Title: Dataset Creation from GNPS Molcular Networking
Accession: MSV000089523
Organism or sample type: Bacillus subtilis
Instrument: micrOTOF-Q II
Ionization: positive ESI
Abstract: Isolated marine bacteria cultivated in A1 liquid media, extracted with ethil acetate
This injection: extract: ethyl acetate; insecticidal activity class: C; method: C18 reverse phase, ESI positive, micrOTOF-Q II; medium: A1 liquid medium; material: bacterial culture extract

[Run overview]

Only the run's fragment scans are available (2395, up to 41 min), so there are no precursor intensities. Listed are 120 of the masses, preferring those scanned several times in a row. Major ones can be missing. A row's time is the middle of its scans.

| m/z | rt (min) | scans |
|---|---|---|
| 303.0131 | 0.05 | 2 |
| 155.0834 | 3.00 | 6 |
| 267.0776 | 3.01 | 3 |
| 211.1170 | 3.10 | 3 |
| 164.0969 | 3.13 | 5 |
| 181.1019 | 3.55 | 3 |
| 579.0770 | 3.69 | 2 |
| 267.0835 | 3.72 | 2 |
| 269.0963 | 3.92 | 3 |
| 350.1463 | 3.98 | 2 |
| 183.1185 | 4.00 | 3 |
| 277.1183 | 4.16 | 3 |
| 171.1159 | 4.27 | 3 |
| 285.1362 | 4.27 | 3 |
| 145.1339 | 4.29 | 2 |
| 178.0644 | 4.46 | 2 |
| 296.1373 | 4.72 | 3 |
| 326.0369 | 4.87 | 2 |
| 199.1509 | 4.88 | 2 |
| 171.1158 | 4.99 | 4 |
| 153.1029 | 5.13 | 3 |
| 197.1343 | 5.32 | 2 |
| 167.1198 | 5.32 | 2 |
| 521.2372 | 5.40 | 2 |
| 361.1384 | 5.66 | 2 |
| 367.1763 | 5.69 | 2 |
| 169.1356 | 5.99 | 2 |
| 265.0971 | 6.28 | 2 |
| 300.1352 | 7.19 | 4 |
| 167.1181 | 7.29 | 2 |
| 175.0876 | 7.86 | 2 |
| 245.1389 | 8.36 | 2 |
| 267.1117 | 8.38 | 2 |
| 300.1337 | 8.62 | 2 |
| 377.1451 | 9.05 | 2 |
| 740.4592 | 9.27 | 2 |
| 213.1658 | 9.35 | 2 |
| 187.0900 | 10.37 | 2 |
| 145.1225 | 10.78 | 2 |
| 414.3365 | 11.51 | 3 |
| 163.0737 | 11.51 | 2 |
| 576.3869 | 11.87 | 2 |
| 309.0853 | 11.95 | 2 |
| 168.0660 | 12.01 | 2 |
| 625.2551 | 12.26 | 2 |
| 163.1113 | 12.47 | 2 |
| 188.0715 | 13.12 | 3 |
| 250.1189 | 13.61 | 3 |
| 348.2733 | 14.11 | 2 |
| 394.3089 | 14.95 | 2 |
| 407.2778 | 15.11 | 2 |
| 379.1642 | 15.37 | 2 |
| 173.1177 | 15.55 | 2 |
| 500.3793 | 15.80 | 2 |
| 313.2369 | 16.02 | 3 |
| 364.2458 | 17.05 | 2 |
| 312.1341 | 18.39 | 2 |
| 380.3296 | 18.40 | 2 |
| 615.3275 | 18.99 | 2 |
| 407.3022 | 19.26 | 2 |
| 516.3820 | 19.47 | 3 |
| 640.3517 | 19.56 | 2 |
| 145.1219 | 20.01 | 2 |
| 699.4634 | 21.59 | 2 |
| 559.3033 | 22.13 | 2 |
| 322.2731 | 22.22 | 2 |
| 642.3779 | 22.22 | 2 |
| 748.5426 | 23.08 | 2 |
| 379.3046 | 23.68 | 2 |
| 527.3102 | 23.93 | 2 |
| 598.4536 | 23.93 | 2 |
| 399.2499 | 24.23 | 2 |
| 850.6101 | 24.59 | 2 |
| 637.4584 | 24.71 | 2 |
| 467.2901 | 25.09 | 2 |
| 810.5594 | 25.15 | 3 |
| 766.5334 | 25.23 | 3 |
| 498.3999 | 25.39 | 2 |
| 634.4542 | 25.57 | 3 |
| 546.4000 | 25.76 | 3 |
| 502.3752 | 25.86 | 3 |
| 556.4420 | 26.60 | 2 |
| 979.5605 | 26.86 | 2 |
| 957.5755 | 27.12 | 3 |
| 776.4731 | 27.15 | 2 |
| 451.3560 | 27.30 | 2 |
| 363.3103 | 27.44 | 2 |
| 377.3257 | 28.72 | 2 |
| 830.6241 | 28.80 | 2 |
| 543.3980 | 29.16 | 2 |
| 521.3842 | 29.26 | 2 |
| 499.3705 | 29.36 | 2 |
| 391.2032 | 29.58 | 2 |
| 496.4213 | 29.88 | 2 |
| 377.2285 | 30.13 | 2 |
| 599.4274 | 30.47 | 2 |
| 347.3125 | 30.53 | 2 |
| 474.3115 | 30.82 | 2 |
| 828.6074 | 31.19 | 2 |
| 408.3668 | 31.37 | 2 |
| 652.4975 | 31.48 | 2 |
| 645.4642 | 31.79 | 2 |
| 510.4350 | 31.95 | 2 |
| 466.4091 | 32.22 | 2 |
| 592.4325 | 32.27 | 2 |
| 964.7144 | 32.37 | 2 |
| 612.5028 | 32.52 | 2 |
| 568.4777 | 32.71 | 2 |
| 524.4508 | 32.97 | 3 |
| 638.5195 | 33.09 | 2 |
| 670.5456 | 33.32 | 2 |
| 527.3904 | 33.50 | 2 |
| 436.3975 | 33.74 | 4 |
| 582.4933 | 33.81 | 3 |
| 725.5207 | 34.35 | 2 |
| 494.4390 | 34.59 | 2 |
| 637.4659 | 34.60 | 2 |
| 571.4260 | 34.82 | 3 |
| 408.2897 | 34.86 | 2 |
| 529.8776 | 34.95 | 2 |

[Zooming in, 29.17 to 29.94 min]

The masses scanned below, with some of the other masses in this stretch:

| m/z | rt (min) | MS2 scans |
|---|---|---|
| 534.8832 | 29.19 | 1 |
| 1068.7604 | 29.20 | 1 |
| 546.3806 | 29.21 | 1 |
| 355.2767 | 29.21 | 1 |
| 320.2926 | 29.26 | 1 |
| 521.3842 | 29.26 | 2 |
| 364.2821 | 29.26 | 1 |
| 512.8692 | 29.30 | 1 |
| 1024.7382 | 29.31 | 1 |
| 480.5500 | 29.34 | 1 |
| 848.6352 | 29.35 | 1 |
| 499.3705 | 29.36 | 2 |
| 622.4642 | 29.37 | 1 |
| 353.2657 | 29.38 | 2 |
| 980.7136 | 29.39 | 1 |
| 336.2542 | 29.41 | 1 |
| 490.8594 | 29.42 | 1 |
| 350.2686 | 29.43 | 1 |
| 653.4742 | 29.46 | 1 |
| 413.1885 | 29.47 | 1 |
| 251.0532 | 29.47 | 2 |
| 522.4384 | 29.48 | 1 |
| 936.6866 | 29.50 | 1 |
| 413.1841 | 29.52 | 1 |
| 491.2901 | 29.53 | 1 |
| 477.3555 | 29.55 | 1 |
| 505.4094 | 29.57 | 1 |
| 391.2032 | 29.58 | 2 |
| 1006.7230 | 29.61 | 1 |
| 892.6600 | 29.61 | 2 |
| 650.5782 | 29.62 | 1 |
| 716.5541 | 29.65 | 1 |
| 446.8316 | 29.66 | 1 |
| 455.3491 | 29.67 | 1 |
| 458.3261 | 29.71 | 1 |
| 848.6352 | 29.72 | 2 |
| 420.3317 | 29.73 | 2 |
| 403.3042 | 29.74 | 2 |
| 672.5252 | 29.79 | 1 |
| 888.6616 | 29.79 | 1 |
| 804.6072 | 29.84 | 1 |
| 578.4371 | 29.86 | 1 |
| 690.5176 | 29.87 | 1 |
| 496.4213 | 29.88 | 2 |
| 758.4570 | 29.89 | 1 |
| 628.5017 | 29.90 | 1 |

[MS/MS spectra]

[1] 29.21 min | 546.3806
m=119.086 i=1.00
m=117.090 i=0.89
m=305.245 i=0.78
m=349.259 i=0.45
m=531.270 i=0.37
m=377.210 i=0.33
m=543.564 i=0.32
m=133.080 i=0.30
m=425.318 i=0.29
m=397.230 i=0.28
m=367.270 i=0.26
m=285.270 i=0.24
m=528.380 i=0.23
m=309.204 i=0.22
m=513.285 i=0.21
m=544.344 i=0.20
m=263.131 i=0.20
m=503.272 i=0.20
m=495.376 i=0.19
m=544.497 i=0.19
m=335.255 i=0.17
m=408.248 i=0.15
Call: Low-mass fragments fit 119.086 C9H11+.

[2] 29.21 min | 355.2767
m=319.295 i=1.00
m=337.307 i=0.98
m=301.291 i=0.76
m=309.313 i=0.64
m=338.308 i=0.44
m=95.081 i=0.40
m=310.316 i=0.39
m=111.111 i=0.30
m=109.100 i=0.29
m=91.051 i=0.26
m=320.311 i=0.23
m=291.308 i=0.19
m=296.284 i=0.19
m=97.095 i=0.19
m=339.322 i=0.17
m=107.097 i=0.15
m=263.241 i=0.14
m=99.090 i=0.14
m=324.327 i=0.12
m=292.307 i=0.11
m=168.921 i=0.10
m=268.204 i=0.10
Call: Low-mass fragments fit 99.090 C5H11N2+.

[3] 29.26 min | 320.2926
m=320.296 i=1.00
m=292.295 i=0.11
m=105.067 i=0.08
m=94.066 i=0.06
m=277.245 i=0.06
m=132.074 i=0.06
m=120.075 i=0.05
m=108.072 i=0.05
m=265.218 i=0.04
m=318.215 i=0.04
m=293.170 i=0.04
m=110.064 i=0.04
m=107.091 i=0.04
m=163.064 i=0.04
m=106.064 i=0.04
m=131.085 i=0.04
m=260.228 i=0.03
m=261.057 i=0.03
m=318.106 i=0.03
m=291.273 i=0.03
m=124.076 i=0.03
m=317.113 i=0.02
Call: Losses from the precursor: CO to 292.295. Low-mass fragments fit 124.076 C7H10NO+, 94.066 C6H8N+.

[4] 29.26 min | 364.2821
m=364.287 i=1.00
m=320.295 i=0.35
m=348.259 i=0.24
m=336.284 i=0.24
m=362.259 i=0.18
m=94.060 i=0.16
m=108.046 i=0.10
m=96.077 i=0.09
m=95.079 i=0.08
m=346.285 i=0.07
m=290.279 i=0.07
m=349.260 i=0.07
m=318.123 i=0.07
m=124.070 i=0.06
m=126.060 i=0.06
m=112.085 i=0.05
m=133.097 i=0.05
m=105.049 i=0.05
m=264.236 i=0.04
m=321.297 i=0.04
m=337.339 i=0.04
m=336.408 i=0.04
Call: Losses from the precursor: CO to 336.284, C2H2O3 to 290.279.

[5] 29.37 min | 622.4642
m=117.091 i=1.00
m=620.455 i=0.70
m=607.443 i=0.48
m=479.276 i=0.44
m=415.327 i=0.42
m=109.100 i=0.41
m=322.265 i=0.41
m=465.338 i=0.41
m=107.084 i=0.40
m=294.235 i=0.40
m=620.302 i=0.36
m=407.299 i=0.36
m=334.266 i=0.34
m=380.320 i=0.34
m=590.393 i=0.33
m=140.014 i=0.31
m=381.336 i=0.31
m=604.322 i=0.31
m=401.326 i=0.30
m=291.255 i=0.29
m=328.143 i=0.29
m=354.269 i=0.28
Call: Tentative formulas, best first: C36H64NO7+ 0.09.

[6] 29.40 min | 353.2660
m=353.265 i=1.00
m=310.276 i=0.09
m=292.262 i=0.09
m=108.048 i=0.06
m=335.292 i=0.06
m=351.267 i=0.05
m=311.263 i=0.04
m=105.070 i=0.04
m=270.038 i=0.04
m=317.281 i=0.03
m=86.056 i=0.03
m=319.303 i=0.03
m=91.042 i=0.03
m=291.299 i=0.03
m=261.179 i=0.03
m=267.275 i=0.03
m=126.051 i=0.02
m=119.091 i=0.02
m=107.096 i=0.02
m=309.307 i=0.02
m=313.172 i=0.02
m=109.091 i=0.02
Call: Low-mass fragments fit 105.070 C8H9+.

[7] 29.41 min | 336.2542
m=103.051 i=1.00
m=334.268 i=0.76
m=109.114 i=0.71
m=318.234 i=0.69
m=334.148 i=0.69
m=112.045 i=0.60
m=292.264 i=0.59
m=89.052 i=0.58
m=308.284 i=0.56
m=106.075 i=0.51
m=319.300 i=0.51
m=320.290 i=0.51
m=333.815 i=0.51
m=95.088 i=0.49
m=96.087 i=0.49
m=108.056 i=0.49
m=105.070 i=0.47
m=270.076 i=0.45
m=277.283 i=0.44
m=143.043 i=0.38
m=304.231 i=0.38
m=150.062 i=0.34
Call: Tentative composition C20H34NO3+. Much of the strong signal is not assigned to this ion.

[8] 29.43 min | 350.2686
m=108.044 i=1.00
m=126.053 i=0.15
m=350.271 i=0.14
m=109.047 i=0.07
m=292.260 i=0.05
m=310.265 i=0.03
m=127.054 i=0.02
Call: C21H36NO3+; most likely C21H35NO3 as [M+H]+. No structure assigned.
Ranked candidates for C21H35NO3 [M+H]+: N-(3,4-dihydroxyphenyl)-13-methyltetradecanamide, CC(C)CCCCCCCCCCCC(=O)Nc1ccc(O)c(O)c1, p=0.12; something else, p=0.88
Assigned peaks: 350.271 C21H36NO3+ precursor; 292.260 C19H34NO+; 108.044 C6H6NO+

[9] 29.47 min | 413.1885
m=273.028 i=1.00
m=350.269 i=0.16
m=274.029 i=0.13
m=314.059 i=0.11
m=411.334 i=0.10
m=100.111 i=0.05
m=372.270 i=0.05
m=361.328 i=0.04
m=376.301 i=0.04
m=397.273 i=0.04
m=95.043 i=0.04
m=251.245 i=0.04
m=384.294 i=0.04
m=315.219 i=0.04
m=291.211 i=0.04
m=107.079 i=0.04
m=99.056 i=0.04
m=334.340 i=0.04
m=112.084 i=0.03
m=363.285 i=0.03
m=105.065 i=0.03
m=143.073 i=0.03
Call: Tentative composition C22H31NaO4P+. This ion alone may not settle the call.
Assigned peaks: 273.028 C12H11NaO4P+

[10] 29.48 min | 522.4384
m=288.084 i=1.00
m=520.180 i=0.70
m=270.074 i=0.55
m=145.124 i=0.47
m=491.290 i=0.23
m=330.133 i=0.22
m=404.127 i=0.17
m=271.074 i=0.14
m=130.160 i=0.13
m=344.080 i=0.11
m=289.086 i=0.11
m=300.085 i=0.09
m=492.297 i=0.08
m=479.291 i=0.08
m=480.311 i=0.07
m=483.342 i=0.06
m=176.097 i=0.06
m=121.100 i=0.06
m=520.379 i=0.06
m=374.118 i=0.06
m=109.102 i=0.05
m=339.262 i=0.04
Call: Low-mass fragments fit 130.160 C8H20N+, 109.102 C8H13+.

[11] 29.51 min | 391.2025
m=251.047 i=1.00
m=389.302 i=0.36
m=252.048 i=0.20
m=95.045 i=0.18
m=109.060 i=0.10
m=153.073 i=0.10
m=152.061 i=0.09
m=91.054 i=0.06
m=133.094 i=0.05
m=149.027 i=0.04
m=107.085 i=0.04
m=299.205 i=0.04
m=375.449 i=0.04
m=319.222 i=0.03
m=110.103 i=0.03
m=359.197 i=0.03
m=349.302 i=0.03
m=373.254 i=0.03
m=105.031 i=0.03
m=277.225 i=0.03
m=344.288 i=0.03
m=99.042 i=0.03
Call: Likely Isodecyl diphenyl phosphate, CC(C)CCCCCCCOP(=O)(Oc1ccccc1)Oc1ccccc1 or a close isomer (C22H31O4P, [M+H]+). Likely class: Organic phosphoric acids and derivatives.
Ranked candidates for C22H31O4P [M+H]+: Isodecyl diphenyl phosphate, CC(C)CCCCCCCOP(=O)(Oc1ccccc1)Oc1ccccc1, p=0.43; 3,7-dimethyloctyl diphenyl phosphate, CC(C)CCCC(C)CCOP(=O)(Oc1ccccc1)Oc1ccccc1, p=0.10; decyl diphenyl phosphate, CCCCCCCCCCOP(=O)(Oc1ccccc1)Oc1ccccc1, p=0.04; something else, p=0.43
Assigned peaks: 251.047 C12H12O4P+; 91.054 C7H7+

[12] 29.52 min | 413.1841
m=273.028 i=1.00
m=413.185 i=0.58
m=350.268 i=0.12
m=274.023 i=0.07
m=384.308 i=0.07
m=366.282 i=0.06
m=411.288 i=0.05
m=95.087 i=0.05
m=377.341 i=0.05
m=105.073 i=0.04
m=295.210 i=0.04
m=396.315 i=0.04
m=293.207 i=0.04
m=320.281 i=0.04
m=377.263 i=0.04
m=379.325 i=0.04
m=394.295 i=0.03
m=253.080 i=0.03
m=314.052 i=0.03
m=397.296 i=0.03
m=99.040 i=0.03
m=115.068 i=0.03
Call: Appears at about the same time as scan 11, and together they fit one molecule, C22H31O4P, as [M+H]+ there and [M+Na]+ here. So this ion is probably C22H31NaO4P+.
Assigned peaks: 413.185 C22H31NaO4P+ precursor; 273.028 C12H11NaO4P+

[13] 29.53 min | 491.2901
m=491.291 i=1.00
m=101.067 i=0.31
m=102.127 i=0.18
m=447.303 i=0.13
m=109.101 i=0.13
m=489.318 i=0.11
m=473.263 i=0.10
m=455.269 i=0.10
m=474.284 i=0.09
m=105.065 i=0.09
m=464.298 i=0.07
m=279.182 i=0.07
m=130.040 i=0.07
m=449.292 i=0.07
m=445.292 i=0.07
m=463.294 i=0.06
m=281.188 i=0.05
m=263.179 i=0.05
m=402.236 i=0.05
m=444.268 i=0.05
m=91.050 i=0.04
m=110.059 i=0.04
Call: Losses from the precursor: CO to 463.294, 2 H2O to 455.269. Low-mass fragments fit 109.101 C8H13+, 102.127 C6H16N+.

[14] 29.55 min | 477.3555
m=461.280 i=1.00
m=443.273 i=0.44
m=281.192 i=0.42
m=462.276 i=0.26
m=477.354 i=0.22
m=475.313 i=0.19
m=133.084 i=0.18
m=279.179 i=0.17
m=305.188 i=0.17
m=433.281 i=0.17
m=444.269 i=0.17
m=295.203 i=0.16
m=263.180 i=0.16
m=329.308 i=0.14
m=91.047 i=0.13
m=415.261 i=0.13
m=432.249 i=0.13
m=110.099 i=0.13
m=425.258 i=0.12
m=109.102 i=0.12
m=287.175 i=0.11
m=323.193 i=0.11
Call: Low-mass fragments fit 109.102 C8H13+.

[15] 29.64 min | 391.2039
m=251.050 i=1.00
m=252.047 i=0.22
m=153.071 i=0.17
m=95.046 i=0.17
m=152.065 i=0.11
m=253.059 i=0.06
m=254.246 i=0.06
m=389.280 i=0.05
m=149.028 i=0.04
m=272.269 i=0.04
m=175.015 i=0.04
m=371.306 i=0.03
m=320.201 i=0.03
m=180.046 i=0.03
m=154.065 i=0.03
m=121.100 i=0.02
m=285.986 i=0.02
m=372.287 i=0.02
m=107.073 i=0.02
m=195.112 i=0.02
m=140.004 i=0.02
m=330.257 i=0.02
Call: Composition C22H32O4P+; not identified further. This scan alone may not settle the call. Much of the strong signal is not assigned to this ion.

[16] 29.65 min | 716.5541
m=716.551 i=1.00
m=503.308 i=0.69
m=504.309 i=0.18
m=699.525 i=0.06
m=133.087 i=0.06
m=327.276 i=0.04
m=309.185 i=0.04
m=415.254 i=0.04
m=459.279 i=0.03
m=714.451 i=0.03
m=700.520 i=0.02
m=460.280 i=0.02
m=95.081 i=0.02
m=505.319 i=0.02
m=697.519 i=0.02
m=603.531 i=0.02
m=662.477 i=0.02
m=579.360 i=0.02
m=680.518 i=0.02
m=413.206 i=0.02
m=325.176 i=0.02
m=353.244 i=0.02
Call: Tentative formulas, best first: C42H74N3O6+ 0.32.

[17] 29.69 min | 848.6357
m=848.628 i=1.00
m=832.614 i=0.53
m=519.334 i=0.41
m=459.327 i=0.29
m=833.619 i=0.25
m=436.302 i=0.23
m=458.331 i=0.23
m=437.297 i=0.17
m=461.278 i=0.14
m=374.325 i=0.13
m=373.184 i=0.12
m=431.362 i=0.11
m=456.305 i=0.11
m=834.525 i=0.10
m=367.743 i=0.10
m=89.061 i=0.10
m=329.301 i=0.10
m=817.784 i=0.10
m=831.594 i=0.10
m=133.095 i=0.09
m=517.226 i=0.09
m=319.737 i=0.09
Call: Low-mass fragments fit 133.095 C5H13N2O2+, 89.061 C4H9O2+.

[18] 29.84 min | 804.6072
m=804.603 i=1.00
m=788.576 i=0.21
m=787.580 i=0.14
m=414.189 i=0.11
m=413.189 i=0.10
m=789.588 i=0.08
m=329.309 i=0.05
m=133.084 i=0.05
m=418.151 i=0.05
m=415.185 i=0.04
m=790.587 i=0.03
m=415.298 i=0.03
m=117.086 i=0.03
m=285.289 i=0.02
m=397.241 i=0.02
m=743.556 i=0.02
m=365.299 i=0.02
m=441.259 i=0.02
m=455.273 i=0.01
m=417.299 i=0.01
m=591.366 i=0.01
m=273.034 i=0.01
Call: Tentative composition C40H86NO14+. Likely class: Organooxygen compounds.
Assigned peaks: 804.603 C40H86NO14+ precursor; 788.576 C39H82NO14+; 787.580 C40H83O14+; 743.556 C38H79O13+; 417.299 C26H41O4+; 415.298 C30H39O+; 397.241 C18H37O9+; 133.084 C6H13O3+

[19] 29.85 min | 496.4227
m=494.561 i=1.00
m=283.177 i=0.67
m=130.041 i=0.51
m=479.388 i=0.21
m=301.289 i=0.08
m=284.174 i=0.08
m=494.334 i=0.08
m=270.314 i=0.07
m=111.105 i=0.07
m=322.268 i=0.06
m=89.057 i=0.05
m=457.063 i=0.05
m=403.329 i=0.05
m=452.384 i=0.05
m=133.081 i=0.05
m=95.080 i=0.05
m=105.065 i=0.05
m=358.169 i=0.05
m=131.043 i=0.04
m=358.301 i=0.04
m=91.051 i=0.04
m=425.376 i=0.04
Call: Tentative composition C26H58NO7+. The call may need more than this one scan.

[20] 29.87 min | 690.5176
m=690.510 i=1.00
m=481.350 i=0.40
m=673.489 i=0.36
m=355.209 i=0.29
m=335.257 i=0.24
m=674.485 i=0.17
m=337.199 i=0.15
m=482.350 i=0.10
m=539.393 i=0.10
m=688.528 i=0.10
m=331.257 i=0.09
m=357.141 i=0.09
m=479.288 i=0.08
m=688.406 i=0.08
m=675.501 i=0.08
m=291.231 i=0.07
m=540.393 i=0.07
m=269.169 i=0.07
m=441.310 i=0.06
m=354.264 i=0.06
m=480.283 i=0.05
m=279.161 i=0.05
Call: Tentative composition C37H72NO10+.
Assigned peaks: 690.510 C37H72NO10+ precursor; 674.485 C36H68NO10+; 673.489 C37H69O10+; 479.288 C23H43O10+; 355.209 C19H31O6+; 354.264 C20H36NO4+; 337.199 C19H29O5+; 335.257 C21H35O3+; 291.231 C19H31O2+

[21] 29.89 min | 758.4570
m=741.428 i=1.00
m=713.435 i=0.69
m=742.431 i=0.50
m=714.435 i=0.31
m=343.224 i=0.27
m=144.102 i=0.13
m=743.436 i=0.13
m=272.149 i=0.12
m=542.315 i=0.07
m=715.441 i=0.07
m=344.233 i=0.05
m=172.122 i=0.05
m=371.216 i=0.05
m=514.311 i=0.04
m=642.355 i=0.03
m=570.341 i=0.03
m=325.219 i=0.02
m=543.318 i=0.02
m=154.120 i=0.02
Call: Losses from the precursor: NH3 to 741.428, CH3NO to 713.435.

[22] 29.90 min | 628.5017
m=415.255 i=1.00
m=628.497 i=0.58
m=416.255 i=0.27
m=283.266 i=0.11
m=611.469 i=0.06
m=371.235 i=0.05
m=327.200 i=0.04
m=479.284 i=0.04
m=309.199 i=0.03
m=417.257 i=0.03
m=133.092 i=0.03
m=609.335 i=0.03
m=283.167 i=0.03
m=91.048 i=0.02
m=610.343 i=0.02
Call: Tentative composition C32H70NO10+. The call may need more than this one scan.
Ranked candidates for C32H66O10 [M+NH4]+: CCCCCCCCCCCCCCOCCOCCOCCOCCOCCOCCOCCOCCOCCO, p=0.28; something else, p=0.72
Assigned peaks: 628.497 C32H70NO10+ precursor; 611.469 C32H67O10+; 415.255 C18H39O10+; 327.200 C14H31O8+

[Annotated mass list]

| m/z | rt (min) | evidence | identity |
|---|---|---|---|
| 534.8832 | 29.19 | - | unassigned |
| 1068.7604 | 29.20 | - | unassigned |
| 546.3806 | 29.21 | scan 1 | unassigned |
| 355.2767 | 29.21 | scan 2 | unassigned |
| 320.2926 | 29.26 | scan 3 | unassigned |
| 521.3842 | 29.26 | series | likely a PEG-type polymer or detergent, one of a series with steps of C2H4O |
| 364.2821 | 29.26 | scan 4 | unassigned |
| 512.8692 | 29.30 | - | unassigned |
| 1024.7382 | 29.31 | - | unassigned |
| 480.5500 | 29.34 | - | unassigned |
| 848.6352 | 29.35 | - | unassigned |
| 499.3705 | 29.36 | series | likely a PEG-type polymer or detergent, one of a series with steps of C2H4O |
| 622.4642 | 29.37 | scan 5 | unassigned |
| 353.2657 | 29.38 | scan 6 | unassigned |
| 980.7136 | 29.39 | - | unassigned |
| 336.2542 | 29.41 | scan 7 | tentatively C20H34NO3+ (the spectrum may be mixed) |
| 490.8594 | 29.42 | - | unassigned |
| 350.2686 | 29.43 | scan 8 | probably C21H35NO3 [M+H]+ |
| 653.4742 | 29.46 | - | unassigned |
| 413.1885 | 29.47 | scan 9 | tentatively C22H31NaO4P+ |
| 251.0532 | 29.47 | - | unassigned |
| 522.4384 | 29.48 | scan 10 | unassigned |
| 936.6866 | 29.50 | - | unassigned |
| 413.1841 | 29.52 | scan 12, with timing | probably [M+Na]+ of the molecule that gives 391.2032 (likely Isodecyl diphenyl phosphate or an isomer), usually a lab contaminant |
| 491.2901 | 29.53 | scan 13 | unassigned |
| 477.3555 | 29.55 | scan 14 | unassigned |
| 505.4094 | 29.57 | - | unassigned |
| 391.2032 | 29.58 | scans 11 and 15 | likely Isodecyl diphenyl phosphate or an isomer, C22H31O4P [M+H]+, usually a lab contaminant |
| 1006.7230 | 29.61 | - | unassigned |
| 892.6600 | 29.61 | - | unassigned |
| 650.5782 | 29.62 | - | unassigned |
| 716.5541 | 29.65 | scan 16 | unassigned |
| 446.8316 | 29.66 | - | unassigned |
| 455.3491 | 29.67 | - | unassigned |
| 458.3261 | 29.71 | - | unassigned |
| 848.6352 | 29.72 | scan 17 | unassigned |
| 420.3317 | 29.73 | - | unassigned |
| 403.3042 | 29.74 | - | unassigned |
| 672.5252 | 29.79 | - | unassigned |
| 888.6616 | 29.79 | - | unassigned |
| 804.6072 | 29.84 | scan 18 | tentatively C40H86NO14+ |
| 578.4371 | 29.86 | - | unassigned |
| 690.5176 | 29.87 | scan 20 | tentatively C37H72NO10+ |
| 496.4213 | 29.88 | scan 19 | tentatively C26H58NO7+ |
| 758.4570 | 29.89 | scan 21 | unassigned |
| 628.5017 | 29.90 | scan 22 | tentatively C32H70NO10+ |

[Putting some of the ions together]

- At 29.58 min, 2 masses probably come from one molecule, likely Isodecyl diphenyl phosphate or an isomer (C22H31O4P), usually a lab contaminant: 391.2032 [M+H]+ and 413.1841 [M+Na]+.